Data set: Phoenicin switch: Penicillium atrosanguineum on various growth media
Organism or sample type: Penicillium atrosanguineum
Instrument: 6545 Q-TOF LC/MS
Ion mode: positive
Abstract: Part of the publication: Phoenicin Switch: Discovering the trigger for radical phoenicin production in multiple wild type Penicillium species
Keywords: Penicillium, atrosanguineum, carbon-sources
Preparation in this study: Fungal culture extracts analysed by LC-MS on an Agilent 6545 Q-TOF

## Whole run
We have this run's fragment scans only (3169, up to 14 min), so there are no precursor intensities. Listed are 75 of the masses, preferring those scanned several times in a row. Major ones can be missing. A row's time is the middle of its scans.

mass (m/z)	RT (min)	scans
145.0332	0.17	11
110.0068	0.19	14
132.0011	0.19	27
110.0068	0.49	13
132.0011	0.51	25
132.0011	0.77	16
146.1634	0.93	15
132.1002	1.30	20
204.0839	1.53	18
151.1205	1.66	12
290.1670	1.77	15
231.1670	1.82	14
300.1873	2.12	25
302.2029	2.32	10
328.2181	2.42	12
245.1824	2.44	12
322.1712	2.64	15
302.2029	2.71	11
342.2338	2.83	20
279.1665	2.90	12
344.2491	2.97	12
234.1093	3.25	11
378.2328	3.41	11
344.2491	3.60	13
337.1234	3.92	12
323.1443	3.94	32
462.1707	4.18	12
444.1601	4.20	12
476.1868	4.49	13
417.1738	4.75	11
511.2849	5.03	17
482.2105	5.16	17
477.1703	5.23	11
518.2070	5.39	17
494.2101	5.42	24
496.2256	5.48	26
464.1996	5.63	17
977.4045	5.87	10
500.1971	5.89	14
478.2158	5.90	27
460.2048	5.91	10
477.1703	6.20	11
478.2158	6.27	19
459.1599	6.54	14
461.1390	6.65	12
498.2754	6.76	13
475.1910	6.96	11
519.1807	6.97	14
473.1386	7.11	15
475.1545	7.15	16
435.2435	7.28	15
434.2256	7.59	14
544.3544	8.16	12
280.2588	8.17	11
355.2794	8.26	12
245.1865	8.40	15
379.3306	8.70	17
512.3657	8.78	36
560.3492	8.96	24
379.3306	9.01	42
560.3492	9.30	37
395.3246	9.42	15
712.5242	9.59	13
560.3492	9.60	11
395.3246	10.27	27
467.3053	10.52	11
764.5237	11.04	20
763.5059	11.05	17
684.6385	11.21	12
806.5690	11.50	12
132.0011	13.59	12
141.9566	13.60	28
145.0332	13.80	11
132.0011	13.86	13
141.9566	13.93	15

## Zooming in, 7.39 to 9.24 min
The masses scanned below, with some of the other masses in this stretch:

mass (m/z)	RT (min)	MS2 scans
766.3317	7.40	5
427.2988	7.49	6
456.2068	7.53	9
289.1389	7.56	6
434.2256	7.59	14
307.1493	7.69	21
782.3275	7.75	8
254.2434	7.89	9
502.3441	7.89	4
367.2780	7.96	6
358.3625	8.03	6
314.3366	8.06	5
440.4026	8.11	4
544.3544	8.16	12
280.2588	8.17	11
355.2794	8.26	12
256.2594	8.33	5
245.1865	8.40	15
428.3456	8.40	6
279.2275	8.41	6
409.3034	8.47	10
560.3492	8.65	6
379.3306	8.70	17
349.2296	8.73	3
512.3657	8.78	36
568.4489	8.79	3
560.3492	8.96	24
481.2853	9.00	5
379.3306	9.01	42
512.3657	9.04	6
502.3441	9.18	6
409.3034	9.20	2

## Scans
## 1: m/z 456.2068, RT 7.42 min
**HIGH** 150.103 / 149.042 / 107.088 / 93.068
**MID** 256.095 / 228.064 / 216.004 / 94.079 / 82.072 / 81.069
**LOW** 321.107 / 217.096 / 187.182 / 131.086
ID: By mass alone: 131.086 C10H11+, 81.069 C6H9+.

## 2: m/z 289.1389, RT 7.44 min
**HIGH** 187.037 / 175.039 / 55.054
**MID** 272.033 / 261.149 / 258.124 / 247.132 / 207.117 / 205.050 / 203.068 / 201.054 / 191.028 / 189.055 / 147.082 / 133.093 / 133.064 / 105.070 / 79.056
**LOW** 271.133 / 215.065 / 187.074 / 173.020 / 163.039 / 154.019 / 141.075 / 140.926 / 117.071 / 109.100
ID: By mass alone: 117.071 C9H9+, 105.070 C8H9+, 55.054 C4H7+.

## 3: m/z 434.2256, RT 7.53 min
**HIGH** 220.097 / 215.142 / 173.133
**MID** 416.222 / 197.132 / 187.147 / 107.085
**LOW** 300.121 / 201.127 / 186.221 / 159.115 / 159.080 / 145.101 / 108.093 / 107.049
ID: By mass alone: 173.133 C13H17+, 145.101 C11H13+, 107.085 C8H11+.

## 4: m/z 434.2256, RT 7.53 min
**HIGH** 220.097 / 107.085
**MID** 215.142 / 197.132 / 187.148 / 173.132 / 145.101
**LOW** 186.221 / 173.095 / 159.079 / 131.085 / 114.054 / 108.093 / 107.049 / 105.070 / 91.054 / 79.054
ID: By mass alone: 173.132 C13H17+, 145.101 C11H13+, 131.085 C10H11+, 114.054 C5H8NO2+, 107.085 C8H11+, 91.054 C7H7+, 79.054 C6H7+.

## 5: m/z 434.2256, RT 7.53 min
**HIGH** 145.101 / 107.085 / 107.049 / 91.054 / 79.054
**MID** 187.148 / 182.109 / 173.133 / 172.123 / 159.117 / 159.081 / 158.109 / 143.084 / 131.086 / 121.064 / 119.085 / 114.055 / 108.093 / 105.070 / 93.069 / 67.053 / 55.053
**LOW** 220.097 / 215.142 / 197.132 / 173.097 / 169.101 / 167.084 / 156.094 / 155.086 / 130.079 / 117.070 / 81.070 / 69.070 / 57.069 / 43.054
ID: By mass alone: 173.133 C13H17+, 169.101 C13H13+, 159.117 C12H15+, 155.086 C12H11+, 145.101 C11H13+, 131.086 C10H11+, 119.085 C9H11+, 117.070 C9H9+, 114.055 C5H8NO2+, 107.085 C8H11+, 105.070 C8H9+, 93.069 C7H9+, 91.054 C7H7+, 81.070 C6H9+, 79.054 C6H7+, 69.070 C5H9+, 57.069 C4H9+, 43.054 C3H7+. Commonly read as 91.054 (benzyl or tropylium), though other structures fit.

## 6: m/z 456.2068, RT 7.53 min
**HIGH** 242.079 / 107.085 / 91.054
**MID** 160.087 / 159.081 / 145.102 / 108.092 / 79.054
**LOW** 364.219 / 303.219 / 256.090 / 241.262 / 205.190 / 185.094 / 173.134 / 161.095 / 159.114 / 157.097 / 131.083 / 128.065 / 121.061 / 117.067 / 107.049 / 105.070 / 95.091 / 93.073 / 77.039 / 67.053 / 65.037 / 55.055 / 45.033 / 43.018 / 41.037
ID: By mass alone: 145.102 C11H13+, 107.085 C8H11+, 105.070 C8H9+, 91.054 C7H7+, 79.054 C6H7+, 77.039 C6H5+, 55.055 C4H7+, 43.018 C2H3O+. Commonly read as 91.054 (benzyl or tropylium), though other structures fit.

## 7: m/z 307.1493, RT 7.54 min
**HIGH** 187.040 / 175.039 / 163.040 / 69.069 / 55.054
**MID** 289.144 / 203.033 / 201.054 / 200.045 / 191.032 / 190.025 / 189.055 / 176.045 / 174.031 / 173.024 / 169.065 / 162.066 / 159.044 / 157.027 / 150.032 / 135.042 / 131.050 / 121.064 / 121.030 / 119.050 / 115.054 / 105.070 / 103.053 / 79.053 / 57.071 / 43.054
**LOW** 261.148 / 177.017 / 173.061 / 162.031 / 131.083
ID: By mass alone: 115.054 C9H7+, 105.070 C8H9+, 79.053 C6H7+, 69.069 C5H9+, 57.071 C4H9+, 55.054 C4H7+, 43.054 C3H7+.

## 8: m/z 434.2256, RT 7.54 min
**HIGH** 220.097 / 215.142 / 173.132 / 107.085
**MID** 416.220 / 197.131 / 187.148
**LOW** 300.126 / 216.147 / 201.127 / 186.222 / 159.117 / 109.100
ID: By mass alone: 173.132 C13H17+, 107.085 C8H11+.

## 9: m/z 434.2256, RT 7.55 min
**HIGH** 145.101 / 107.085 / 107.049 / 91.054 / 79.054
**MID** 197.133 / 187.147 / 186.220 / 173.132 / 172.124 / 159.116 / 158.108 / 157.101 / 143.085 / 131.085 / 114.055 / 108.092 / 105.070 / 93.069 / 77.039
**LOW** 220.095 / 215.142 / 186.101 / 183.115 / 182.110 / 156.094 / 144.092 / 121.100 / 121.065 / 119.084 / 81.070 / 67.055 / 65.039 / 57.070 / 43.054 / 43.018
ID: By mass alone: 173.132 C13H17+, 159.116 C12H15+, 157.101 C12H13+, 145.101 C11H13+, 143.085 C11H11+, 131.085 C10H11+, 114.055 C5H8NO2+, 107.085 C8H11+, 105.070 C8H9+, 93.069 C7H9+, 91.054 C7H7+, 81.070 C6H9+, 79.054 C6H7+, 77.039 C6H5+, 67.055 C5H7+, 65.039 C5H5+, 57.070 C4H9+, 43.054 C3H7+, 43.018 C2H3O+. Commonly read as 91.054 (benzyl or tropylium), though other structures fit.

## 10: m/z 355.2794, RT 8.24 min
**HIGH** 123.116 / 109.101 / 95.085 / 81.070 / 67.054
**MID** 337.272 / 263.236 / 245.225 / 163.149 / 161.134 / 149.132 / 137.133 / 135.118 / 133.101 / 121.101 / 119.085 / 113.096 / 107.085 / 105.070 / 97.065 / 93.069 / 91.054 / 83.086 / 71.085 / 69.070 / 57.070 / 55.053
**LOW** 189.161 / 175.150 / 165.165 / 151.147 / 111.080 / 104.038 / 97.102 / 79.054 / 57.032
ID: Best formula C19H40O4 as [M+Na]+; not identified further.
Peak assignments:
- 337.272 C19H38NaO3+
- 263.236 C18H31O+
- 245.225 C18H29+
- 163.149 C12H19+
- 151.147 C11H19+
- 149.132 C11H17+
- 137.133 C10H17+
- 135.118 C10H15+
- 133.101 C10H13+
- 123.116 C9H15+
- 121.101 C9H13+
- 119.085 C9H11+
- 113.096 C7H13O+
- 111.080 C7H11O+
- 109.101 C8H13+
- 107.085 C8H11+
- 105.070 C8H9+
- 97.102 C7H13+
- 97.065 C6H9O+
- 95.085 C7H11+
- 93.069 C7H9+
- 91.054 C7H7+
- 83.086 C6H11+
- 81.070 C6H9+
- 79.054 C6H7+
- 71.085 C5H11+
- 69.070 C5H9+
- 67.054 C5H7+
- 57.070 C4H9+
- 55.053 C4H7+

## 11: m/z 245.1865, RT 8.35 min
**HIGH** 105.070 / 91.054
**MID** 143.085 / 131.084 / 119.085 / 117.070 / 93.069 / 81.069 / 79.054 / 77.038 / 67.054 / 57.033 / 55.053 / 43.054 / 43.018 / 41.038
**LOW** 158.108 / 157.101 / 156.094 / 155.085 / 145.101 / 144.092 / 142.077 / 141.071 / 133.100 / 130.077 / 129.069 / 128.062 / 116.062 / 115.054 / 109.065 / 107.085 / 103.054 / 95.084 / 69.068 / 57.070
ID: Ion C15H26NaO+; neutral C15H26O, RDBE 3; structure open.
Peak assignments:
- 133.100 C10H13+
- 119.085 C9H11+
- 107.085 C8H11+
- 105.070 C8H9+
- 93.069 C7H9+
- 91.054 C7H7+
- 81.069 C6H9+
- 79.054 C6H7+
- 77.038 C6H5+
- 67.054 C5H7+
- 57.070 C4H9+
- 57.033 C3H5O+
- 55.053 C4H7+
- 43.054 C3H7+
- 43.018 C2H3O+
- 41.038 C3H5+

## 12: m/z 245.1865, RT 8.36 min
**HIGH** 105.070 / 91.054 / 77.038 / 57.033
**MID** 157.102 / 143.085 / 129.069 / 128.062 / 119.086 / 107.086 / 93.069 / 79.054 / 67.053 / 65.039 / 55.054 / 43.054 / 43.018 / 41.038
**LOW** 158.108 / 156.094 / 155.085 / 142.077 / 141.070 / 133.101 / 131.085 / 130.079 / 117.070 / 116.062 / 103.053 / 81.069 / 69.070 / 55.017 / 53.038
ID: Ion C15H26NaO+; neutral C15H26O, RDBE 3; structure open.
Peak assignments:
- 133.101 C10H13+
- 119.086 C9H11+
- 107.086 C8H11+
- 105.070 C8H9+
- 93.069 C7H9+
- 91.054 C7H7+
- 79.054 C6H7+
- 77.038 C6H5+
- 69.070 C5H9+
- 67.053 C5H7+
- 65.039 C5H5+
- 57.033 C3H5O+
- 55.054 C4H7+
- 55.017 C3H3O+
- 53.038 C4H5+
- 43.054 C3H7+
- 43.018 C2H3O+
- 41.038 C3H5+

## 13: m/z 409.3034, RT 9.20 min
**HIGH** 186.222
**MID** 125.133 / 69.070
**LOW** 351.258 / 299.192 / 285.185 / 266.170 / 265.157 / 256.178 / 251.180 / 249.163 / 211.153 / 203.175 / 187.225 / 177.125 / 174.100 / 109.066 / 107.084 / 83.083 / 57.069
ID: By mass alone: 125.133 C9H17+, 69.070 C5H9+, 57.069 C4H9+.

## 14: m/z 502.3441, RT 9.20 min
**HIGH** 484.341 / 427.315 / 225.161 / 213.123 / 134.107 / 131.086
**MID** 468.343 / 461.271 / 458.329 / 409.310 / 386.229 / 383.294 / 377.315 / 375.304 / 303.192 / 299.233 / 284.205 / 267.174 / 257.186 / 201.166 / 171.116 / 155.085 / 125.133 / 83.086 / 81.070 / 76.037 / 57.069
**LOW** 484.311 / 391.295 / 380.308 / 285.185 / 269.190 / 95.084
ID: Losses from the precursor: C2H5NO2 to 427.315. By mass alone: 155.085 C12H11+, 131.086 C10H11+, 125.133 C9H17+, 83.086 C6H11+, 81.070 C6H9+, 57.069 C4H9+.

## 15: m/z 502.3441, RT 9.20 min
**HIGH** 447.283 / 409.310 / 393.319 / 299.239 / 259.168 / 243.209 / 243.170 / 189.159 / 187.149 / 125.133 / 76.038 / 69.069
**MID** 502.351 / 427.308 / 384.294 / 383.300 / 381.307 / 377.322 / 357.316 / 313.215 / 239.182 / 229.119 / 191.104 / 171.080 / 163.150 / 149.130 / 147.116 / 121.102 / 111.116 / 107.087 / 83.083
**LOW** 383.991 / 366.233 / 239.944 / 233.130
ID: By mass alone: 125.133 C9H17+, 111.116 C8H15+, 69.069 C5H9+.

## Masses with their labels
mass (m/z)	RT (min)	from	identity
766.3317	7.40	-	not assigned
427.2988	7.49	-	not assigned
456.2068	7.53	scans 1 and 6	not assigned
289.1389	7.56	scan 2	not assigned
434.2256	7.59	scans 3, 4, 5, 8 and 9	not assigned
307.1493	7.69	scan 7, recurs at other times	not assigned (perhaps background, or a peak's tail)
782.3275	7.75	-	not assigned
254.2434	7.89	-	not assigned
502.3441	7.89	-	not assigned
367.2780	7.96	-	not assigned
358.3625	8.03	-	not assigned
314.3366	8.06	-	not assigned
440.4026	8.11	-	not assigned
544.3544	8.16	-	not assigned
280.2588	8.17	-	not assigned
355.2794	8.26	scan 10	probably C19H40O4 [M+Na]+
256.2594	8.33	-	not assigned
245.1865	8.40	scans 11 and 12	C15H26NaO+
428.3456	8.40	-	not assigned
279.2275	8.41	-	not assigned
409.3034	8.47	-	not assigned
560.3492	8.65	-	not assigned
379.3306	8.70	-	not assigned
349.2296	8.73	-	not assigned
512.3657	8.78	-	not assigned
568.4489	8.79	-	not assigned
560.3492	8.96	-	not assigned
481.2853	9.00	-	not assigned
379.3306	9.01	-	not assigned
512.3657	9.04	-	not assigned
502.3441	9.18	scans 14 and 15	not assigned
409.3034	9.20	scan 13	not assigned